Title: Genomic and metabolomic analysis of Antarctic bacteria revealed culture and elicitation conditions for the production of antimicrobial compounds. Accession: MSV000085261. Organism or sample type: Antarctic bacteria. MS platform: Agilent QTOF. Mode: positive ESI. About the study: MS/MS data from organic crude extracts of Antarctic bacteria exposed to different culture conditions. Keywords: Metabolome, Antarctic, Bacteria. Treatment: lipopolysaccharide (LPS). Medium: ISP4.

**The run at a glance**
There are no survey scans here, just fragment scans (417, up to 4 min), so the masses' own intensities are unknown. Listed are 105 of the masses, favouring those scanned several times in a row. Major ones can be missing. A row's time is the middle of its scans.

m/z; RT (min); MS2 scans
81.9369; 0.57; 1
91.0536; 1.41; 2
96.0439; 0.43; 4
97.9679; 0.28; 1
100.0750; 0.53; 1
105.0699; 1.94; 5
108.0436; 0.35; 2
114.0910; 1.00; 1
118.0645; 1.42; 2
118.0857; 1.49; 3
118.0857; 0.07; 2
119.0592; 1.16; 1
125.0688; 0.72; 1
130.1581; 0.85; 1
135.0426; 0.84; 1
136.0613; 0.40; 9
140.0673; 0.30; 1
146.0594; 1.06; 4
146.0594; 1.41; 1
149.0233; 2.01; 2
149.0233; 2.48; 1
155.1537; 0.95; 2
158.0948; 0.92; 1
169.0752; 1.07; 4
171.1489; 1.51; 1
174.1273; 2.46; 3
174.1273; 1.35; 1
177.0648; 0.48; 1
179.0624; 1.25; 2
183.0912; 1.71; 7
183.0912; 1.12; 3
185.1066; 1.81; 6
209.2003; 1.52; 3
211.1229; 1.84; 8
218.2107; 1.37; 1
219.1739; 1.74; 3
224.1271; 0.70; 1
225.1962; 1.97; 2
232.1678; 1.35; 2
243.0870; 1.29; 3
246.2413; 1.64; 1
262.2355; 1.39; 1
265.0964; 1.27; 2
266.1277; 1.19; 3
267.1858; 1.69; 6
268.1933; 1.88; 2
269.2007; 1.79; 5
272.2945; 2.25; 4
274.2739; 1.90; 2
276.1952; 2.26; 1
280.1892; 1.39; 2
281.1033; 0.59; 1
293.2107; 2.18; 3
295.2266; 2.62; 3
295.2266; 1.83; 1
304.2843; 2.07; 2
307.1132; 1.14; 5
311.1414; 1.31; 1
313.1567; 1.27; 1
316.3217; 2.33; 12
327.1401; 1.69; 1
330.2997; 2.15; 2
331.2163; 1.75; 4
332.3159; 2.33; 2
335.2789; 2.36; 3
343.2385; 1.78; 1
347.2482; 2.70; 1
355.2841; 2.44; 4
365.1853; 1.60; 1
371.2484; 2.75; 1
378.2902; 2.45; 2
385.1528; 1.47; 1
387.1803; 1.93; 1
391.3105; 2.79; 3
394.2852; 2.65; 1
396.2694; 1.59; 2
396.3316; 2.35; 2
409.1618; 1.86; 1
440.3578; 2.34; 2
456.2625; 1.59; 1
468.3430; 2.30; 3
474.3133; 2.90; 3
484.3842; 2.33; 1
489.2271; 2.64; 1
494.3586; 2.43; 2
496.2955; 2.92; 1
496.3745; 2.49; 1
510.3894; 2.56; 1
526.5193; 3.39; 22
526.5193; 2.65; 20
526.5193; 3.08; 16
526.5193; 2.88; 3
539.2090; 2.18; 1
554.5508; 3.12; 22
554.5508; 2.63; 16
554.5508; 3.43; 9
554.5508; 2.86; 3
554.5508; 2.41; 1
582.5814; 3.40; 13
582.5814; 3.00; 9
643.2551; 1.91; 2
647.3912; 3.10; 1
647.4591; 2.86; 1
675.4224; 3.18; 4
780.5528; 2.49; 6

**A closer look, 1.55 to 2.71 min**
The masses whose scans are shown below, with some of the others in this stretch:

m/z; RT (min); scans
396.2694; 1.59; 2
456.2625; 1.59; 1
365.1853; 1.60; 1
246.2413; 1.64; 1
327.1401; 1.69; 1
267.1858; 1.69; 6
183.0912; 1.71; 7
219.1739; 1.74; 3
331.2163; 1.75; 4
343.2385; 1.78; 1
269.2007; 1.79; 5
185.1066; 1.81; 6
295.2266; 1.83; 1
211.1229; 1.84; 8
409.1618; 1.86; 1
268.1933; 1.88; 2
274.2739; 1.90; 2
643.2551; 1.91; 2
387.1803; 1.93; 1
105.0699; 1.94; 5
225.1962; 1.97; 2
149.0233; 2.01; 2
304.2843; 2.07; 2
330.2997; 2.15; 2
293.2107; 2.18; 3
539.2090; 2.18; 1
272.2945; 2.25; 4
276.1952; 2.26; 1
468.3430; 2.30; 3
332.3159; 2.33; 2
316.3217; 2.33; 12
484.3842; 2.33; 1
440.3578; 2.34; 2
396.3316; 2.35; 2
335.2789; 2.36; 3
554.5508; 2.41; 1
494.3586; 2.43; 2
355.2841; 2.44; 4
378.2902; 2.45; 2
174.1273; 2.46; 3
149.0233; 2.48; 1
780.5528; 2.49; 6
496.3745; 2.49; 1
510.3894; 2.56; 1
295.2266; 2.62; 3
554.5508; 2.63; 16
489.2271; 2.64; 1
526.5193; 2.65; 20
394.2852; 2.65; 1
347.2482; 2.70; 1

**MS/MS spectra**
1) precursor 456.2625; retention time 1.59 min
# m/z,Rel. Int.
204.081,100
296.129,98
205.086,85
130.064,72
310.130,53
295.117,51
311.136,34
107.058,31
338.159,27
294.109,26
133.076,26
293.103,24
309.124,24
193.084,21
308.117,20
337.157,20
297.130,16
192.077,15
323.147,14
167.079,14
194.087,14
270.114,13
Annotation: Unassigned.

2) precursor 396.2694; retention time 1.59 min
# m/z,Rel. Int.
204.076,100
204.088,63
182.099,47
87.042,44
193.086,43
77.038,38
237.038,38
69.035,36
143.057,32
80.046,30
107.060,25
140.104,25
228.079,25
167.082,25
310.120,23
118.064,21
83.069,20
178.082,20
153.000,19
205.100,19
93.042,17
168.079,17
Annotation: Small ions: 87.042 C4H7O2+, 69.035 C4H5O+.

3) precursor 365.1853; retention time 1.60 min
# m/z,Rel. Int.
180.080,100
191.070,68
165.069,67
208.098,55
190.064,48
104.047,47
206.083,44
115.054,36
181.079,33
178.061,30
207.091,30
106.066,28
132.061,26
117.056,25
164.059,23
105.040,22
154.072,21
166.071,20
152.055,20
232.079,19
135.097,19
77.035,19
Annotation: C22H25N2O3+; most likely C22H24N2O3 as [M+H]+. No structure assigned. Confidence 0.89.
Peak assignments: 207.091: C14H11N2+ loss of C8H14O3; 191.070: C11H11O3+ loss of C11H14N2; 190.064: C14H8N+ loss of C8H17NO3; 180.080: C13H10N+ loss of C9H15NO3; 165.069: C13H9+; 115.054: C9H7+; 106.066: C7H8N+

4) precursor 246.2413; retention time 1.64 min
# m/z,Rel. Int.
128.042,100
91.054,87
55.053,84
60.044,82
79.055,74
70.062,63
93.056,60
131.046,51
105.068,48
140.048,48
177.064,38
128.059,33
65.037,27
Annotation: Composition C14H32NO2+; not identified further. This scan alone may not settle the call. Much of the strong signal is not assigned to this ion.

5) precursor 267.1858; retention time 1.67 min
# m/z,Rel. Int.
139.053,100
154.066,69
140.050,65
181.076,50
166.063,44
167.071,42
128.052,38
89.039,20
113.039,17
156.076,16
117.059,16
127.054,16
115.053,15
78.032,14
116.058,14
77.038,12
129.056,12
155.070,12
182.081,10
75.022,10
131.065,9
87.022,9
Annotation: Likely calcium adduct ion: CaC14H29NO+. Confidence 0.55.

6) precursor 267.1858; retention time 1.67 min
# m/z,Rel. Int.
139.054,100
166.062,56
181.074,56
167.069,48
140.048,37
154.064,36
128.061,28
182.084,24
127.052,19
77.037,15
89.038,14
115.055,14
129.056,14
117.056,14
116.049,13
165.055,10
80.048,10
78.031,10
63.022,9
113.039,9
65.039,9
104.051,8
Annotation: Likely calcium adduct ion: CaC14H29NO+. Confidence 0.55.

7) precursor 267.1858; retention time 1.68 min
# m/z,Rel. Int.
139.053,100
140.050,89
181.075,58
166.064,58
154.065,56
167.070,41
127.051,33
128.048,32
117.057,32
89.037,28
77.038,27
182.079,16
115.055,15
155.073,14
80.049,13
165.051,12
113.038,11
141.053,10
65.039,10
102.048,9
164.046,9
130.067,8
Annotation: Likely calcium adduct ion: CaC14H29NO+. Confidence 0.55.

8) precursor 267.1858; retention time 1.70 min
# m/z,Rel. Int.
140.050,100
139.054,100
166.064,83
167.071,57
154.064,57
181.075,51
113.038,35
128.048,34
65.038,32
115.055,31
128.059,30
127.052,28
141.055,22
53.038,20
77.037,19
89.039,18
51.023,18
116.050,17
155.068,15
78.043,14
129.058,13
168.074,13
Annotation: Likely calcium adduct ion: CaC14H29NO+. Confidence 0.55.

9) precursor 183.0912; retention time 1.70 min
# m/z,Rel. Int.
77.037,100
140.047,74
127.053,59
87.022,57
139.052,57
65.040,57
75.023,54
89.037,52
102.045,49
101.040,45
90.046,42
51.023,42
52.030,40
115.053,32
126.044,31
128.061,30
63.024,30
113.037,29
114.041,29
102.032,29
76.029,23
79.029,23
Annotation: C12H11N2+; most likely C12H10N2 as [M+H]+. No structure assigned. This scan alone may not settle the call. Confidence 0.92.
Peak assignments: 139.052: C11H7+ loss of CH4N2; 127.053: C10H7+ loss of C2H4N2; 115.053: C9H7+ loss of C3H4N2; 113.037: C9H5+ loss of C3H6N2; 102.032: C7H4N+ loss of C5H7N; 89.037: C7H5+ loss of C5H6N2; 79.029: C4H3N2+ loss of C8H8; 77.037: C6H5+ loss of C6H6N2; 65.040: C5H5+ loss of C7H6N2; 63.024: C5H3+ loss of C7H8N2; 51.023: C4H3+ loss of C8H8N2
Chance of each structure for C12H10N2 [M+H]+: 5,10-dihydrophenazine, c1ccc2c(c1)Nc1ccccc1N2 0.07; 9H-carbazol-3-amine, Nc1ccc2[nH]c3ccccc3c2c1 0.05; something else 0.88

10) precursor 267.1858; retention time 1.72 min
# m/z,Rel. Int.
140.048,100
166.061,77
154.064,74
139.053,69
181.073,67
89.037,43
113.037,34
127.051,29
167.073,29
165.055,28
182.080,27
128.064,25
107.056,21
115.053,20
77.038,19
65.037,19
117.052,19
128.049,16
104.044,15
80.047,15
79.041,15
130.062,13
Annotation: Likely calcium adduct ion: CaC14H29NO+. Confidence 0.55.

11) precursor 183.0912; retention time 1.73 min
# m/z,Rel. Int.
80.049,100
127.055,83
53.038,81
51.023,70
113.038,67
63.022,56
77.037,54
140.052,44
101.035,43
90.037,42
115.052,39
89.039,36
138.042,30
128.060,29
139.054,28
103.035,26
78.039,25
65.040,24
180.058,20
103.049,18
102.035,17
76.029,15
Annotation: C12H11N2+; most likely C12H10N2 as [M+H]+. No structure assigned. This scan alone may not settle the call. Confidence 0.92.
Peak assignments: 139.054: C11H7+ loss of CH4N2; 127.055: C10H7+ loss of C2H4N2; 115.052: C9H7+ loss of C3H4N2; 113.038: C9H5+ loss of C3H6N2; 102.035: C7H4N+ loss of C5H7N; 89.039: C7H5+ loss of C5H6N2; 80.049: C5H6N+ loss of C7H5N; 77.037: C6H5+ loss of C6H6N2; 65.040: C5H5+ loss of C7H6N2; 63.022: C5H3+ loss of C7H8N2; 53.038: C4H5+ loss of C8H6N2; 51.023: C4H3+ loss of C8H8N2
Chance of each structure for C12H10N2 [M+H]+: 5,10-dihydrophenazine, c1ccc2c(c1)Nc1ccccc1N2 0.18; 9H-carbazol-3-amine, Nc1ccc2[nH]c3ccccc3c2c1 0.03; something else 0.79

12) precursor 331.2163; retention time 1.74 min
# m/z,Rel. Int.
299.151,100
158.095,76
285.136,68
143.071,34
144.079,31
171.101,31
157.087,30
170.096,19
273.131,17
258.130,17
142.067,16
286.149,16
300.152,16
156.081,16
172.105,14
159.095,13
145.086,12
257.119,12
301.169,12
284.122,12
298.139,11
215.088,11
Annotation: Ion formula probably C23H27N2+. This scan alone may not settle the call. Much of the strong signal is not assigned to this ion.

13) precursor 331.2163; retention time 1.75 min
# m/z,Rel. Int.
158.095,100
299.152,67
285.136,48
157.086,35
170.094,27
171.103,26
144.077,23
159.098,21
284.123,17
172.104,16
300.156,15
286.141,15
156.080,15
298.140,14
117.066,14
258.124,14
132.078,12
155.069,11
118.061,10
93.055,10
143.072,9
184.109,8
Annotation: Ion formula probably C23H27N2+. This scan alone may not settle the call. Much of the strong signal is not assigned to this ion.

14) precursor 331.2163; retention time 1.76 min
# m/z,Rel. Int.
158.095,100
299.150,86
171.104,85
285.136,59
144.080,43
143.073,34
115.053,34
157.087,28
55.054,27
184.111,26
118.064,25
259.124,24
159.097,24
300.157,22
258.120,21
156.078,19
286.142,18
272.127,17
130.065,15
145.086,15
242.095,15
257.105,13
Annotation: Tentatively CN1C(=CC2=[N+](C)c3ccccc3C2(C)C)C(C)(C)c2ccccc21 (C23H27N2, [M]+). Confidence 0.58.
Peak assignments: 259.124: C18H15N2+ loss of C5H12; 184.111: C13H14N+ loss of C10H13N; 158.095: C11H12N+ loss of C12H15N; 144.080: C10H10N+ loss of C13H17N; 130.065: C9H8N+; 118.064: C8H8N+; 115.053: C9H7+; 55.054: C4H7+
Chance of each structure for C23H27N2 [M]+: CN1C(=CC2=[N+](C)c3ccccc3C2(C)C)C(C)(C)c2ccccc21 0.58; something else 0.42

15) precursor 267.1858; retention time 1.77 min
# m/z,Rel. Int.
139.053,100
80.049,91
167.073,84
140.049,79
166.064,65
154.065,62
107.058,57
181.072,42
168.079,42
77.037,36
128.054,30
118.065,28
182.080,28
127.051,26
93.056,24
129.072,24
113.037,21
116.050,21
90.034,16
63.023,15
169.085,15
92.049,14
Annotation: Composition C18H23N2+; not identified further. This scan alone may not settle the call. Confidence 0.97.
Peak assignments: 168.079: C12H10N+ loss of C6H13N; 166.064: C12H8N+ loss of C6H15N; 154.065: C11H8N+ loss of C7H15N; 140.049: C10H6N+ loss of C8H17N; 139.053: C11H7+ loss of C7H16N2; 118.065: C8H8N+ loss of C10H15N; 116.050: C8H6N+ loss of C10H17N; 113.037: C9H5+ loss of C9H18N2; 92.049: C6H6N+ loss of C12H17N; 90.034: C6H4N+ loss of C12H19N; 80.049: C5H6N+ loss of C13H17N; 77.037: C6H5+ loss of C12H18N2; 63.023: C5H3+

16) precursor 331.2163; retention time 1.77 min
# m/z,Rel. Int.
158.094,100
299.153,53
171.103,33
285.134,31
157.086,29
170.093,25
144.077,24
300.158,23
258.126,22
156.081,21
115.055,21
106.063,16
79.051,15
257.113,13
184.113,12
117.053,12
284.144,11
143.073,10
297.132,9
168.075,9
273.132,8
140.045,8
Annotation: Tentatively CN1C(=CC2=[N+](C)c3ccccc3C2(C)C)C(C)(C)c2ccccc21 (C23H27N2, [M]+). Confidence 0.57.
Peak assignments: 258.126: C19H16N+ loss of C4H11N; 184.113: C13H14N+ loss of C10H13N; 158.094: C11H12N+ loss of C12H15N; 156.081: C11H10N+ loss of C12H17N; 115.055: C9H7+
Chance of each structure for C23H27N2 [M]+: CN1C(=CC2=[N+](C)c3ccccc3C2(C)C)C(C)(C)c2ccccc21 0.57; something else 0.43

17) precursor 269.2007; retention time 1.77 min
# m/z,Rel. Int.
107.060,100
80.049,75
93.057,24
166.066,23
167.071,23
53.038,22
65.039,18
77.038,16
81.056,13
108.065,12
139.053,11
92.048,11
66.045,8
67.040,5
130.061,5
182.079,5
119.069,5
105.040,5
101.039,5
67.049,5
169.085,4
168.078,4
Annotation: [M+H]+ of C18H24N2, probably 6PPD, CC(C)CC(C)Nc1ccc(Nc2ccccc2)cc1. Confidence 0.88. Class: Organonitrogen compounds.
Peak assignments: 139.053: C11H7+ loss of C7H18N2; 107.060: C6H7N2+ loss of C12H18; 101.039: C8H5+ loss of C10H20N2; 92.048: C6H6N+ loss of C12H19N; 80.049: C5H6N+ loss of C13H19N; 77.038: C6H5+ phenyl; 65.039: C5H5+; 53.038: C4H5+
Chance of each structure for C18H24N2 [M+H]+: 6PPD, CC(C)CC(C)Nc1ccc(Nc2ccccc2)cc1 0.88; 4-N-hexan-2-yl-1-N-phenylbenzene-1,4-diamine, CCCCC(C)Nc1ccc(Nc2ccccc2)cc1 0.04; something else 0.08

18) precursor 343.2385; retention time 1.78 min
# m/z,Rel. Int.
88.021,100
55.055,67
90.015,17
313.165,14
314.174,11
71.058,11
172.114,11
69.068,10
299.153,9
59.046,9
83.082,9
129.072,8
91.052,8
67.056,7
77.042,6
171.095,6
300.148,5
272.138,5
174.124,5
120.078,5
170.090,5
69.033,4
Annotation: Small ions: 69.068 C5H9+, 55.055 C4H7+.

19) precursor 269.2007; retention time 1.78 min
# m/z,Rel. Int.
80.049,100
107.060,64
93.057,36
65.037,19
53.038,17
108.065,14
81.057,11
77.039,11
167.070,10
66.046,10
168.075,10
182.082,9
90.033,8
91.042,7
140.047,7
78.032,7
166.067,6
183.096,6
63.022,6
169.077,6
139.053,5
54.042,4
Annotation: [M+H]+ of C18H24N2, probably 6PPD, CC(C)CC(C)Nc1ccc(Nc2ccccc2)cc1. Confidence 0.88. Class: Organonitrogen compounds.
Peak assignments: 169.077: C11H9N2+ loss of C7H16; 139.053: C11H7+ loss of C7H18N2; 107.060: C6H7N2+ loss of C12H18; 90.033: C6H4N+ loss of C12H21N; 80.049: C5H6N+ loss of C13H19N; 77.039: C6H5+ phenyl; 65.037: C5H5+; 63.022: C5H3+; 53.038: C4H5+
Chance of each structure for C18H24N2 [M+H]+: 6PPD, CC(C)CC(C)Nc1ccc(Nc2ccccc2)cc1 0.88; 4-N-hexan-2-yl-1-N-phenylbenzene-1,4-diamine, CCCCC(C)Nc1ccc(Nc2ccccc2)cc1 0.04; something else 0.08

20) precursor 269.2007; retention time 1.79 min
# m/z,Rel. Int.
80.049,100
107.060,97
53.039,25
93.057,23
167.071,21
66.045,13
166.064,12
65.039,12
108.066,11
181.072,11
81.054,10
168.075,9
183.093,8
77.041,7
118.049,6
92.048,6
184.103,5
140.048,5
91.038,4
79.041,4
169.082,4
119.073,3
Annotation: [M+H]+ of C18H24N2, probably 6PPD, CC(C)CC(C)Nc1ccc(Nc2ccccc2)cc1. Confidence 0.89. Class: Organonitrogen compounds.
Peak assignments: 183.093: C12H11N2+ loss of C6H14; 140.048: C10H6N+ loss of C8H19N; 107.060: C6H7N2+ loss of C12H18; 92.048: C6H6N+ loss of C12H19N; 80.049: C5H6N+ loss of C13H19N; 65.039: C5H5+; 53.039: C4H5+
Chance of each structure for C18H24N2 [M+H]+: 6PPD, CC(C)CC(C)Nc1ccc(Nc2ccccc2)cc1 0.89; 4-N-hexan-2-yl-1-N-phenylbenzene-1,4-diamine, CCCCC(C)Nc1ccc(Nc2ccccc2)cc1 0.04; something else 0.07

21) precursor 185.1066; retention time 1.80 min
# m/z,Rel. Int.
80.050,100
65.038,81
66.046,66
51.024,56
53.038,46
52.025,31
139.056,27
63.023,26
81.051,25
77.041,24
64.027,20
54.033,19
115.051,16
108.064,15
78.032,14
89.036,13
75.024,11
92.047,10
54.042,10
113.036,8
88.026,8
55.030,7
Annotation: C12H13N2+; most likely C12H12N2 as [M+H]+. No structure assigned. This scan alone may not settle the call. Confidence 0.93.
Peak assignments: 80.050: C5H6N+ loss of C7H7N; 65.038: C5H5+ loss of C7H8N2; 63.023: C5H3+ loss of C7H10N2; 55.030: C2H3N2+ loss of C10H10; 54.033: C3H4N+ loss of C9H9N; 53.038: C4H5+ loss of C8H8N2
Chance of each structure for C12H12N2 [M+H]+: N-Phenyl-1,4-benzenediamine, Nc1ccc(Nc2ccccc2)cc1 0.13; 2-N-phenylbenzene-1,2-diamine, Nc1ccccc1Nc1ccccc1 0.06; something else 0.81

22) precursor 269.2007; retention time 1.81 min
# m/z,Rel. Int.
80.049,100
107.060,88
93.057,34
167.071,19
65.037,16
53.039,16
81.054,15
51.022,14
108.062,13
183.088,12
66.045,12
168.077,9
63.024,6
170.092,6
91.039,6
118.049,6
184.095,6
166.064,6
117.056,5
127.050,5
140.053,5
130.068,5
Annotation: [M+H]+ of C18H24N2, probably 6PPD, CC(C)CC(C)Nc1ccc(Nc2ccccc2)cc1. Confidence 0.88. Class: Organonitrogen compounds.
Peak assignments: 107.060: C6H7N2+ loss of C12H18; 80.049: C5H6N+ loss of C13H19N; 63.024: C5H3+; 53.039: C4H5+; 51.022: C4H3+
Chance of each structure for C18H24N2 [M+H]+: 6PPD, CC(C)CC(C)Nc1ccc(Nc2ccccc2)cc1 0.88; 4-N-hexan-2-yl-1-N-phenylbenzene-1,4-diamine, CCCCC(C)Nc1ccc(Nc2ccccc2)cc1 0.04; something else 0.08

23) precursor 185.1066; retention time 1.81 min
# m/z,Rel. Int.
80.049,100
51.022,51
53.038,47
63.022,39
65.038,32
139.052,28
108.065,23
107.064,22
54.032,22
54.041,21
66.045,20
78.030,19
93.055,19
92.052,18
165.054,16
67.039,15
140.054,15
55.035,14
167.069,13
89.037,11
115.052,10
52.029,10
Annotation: C12H13N2+; most likely C12H12N2 as [M+H]+. No structure assigned. This scan alone may not settle the call. Confidence 0.93.
Peak assignments: 89.037: C7H5+ loss of C5H8N2; 80.049: C5H6N+ loss of C7H7N; 65.038: C5H5+ loss of C7H8N2; 63.022: C5H3+ loss of C7H10N2; 54.032: C3H4N+ loss of C9H9N; 53.038: C4H5+ loss of C8H8N2; 51.022: C4H3+ loss of C8H10N2
Chance of each structure for C12H12N2 [M+H]+: N-Phenyl-1,4-benzenediamine, Nc1ccc(Nc2ccccc2)cc1 0.13; 2-N-phenylbenzene-1,2-diamine, Nc1ccccc1Nc1ccccc1 0.06; something else 0.81

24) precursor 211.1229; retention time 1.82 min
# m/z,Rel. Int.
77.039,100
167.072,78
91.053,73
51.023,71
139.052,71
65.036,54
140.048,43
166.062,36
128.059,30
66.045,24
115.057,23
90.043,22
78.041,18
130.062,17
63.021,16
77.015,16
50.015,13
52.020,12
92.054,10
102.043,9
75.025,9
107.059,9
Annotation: C14H15N2+; most likely C14H14N2 as [M+H]+. No structure assigned. Confidence 0.88.
Peak assignments: 140.048: C10H6N+ loss of C4H9N; 107.059: C6H7N2+ loss of C8H8; 91.053: C7H7+ loss of C7H8N2; 77.039: C6H5+ loss of C8H10N2; 77.015: C4HN2+ loss of C10H14; 63.021: C5H3+ loss of C9H12N2; 51.023: C4H3+ loss of C10H12N2
Chance of each structure for C14H14N2 [M+H]+: N,N-diphenylaziridin-1-amine, c1ccc(N(c2ccccc2)N2CC2)cc1 0.07; 2-ethenyl-1,1-diphenylhydrazine, C=CNN(c1ccccc1)c1ccccc1 0.05; something else 0.88

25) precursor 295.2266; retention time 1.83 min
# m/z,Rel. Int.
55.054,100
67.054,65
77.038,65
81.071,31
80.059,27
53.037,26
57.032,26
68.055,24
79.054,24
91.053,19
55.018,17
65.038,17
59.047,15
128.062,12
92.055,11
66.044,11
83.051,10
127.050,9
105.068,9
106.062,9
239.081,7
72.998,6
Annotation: C18H31O3+; most likely C18H30O3 as [M+H]+. No structure assigned. Confidence 0.84.
Peak assignments: 91.053: C7H7+; 81.071: C6H9+; 79.054: C6H7+; 77.038: C6H5+; 67.054: C5H7+; 65.038: C5H5+; 57.032: C3H5O+; 55.054: C4H7+; 55.018: C3H3O+; 53.037: C4H5+

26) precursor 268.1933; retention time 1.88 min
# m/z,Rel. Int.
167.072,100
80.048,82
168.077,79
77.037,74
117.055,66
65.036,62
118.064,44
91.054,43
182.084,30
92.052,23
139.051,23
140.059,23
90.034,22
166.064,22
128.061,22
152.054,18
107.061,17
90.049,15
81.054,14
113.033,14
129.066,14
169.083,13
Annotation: Not annotated.

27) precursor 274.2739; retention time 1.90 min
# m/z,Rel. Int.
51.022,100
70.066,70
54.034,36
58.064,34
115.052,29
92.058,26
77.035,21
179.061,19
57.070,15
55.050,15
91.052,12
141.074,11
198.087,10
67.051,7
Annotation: Ion formula probably C16H36NO2+. Confidence 0.51.
Peak assignments: 57.070: C4H9+; 51.022: C4H3+

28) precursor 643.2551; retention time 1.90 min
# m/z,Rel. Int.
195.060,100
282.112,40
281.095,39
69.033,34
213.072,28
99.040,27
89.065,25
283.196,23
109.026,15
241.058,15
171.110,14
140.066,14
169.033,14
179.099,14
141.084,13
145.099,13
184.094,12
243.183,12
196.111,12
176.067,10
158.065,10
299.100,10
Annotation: Unknown.

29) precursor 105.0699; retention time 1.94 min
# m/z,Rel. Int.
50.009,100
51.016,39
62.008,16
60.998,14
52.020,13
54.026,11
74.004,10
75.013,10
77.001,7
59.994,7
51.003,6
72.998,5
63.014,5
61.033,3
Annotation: Composition C8H9+; not identified further. Much of the strong signal is not assigned to this ion.

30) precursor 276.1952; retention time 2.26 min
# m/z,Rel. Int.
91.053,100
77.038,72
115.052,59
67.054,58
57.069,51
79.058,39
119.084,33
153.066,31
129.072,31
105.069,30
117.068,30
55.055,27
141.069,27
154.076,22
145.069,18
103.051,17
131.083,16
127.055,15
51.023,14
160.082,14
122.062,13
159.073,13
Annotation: Composition C17H26NO2+; not identified further. Confidence 1.00.
Peak assignments: 141.069: C11H9+; 127.055: C10H7+; 119.084: C9H11+ loss of C8H15NO2; 117.068: C9H9+ loss of C8H17NO2; 115.052: C9H7+ loss of C8H19NO2; 105.069: C8H9+ loss of C9H17NO2; 91.053: C7H7+ loss of C10H19NO2; 77.038: C6H5+ loss of C11H21NO2; 67.054: C5H7+; 57.069: C4H9+; 55.055: C4H7+; 51.023: C4H3+

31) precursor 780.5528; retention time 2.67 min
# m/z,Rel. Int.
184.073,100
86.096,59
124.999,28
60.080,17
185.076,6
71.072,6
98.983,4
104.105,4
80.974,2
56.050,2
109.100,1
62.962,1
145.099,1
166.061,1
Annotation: phosphatidylcholine; PC 36:5; C44H78NO8P; [M+H]+.
Peak assignments: 184.073: C5H15NO4P+; 124.999: C2H6O4P+; 98.983: H4O4P+; 86.096: C5H12N+; 60.080: C3H10N+

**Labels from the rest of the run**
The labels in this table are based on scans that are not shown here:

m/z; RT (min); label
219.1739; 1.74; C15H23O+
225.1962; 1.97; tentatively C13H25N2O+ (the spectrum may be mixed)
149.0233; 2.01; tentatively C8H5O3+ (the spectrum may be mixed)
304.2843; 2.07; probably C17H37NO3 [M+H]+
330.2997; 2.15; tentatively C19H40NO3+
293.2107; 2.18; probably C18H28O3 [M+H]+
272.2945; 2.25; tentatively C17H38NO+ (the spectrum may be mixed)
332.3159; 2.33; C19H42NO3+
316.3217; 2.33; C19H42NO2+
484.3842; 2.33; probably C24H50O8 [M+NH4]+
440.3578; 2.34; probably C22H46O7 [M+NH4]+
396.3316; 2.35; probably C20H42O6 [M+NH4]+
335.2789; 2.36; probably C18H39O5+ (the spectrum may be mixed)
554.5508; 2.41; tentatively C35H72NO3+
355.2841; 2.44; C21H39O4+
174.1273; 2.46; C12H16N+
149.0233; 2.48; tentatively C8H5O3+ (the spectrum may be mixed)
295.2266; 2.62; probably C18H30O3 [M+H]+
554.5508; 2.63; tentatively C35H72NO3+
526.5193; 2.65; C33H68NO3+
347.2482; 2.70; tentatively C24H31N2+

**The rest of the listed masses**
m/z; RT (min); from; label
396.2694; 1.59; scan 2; no label
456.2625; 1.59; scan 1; no label
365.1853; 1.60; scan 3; probably C22H24N2O3 [M+H]+
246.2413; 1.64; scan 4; probably C14H32NO2+ (the spectrum may be mixed)
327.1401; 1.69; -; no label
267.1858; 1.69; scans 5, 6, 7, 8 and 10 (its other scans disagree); probably a calcium adduct ion
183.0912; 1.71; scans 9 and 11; probably C12H10N2 [M+H]+
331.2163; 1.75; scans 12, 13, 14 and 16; tentatively CN1C(=CC2=[N+](C)c3ccccc3C2(C)C)C(C)(C)c2ccccc21, C23H27N2 [M]+, usually a lab contaminant
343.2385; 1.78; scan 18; no label
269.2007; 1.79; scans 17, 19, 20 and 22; likely 6PPD, C18H24N2 [M+H]+, usually a lab contaminant
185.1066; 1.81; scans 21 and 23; probably C12H12N2 [M+H]+
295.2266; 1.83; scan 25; probably C18H30O3 [M+H]+
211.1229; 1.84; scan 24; probably C14H14N2 [M+H]+
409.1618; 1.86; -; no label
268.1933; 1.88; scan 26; no label
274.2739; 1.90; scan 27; tentatively C16H36NO2+
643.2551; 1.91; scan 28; no label
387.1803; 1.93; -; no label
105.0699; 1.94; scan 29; probably C8H9+ (the spectrum may be mixed)
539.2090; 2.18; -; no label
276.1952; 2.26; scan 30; C17H26NO2+
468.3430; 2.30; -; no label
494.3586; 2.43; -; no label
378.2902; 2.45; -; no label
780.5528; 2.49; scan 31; PC 36:5, C44H78NO8P [M+H]+
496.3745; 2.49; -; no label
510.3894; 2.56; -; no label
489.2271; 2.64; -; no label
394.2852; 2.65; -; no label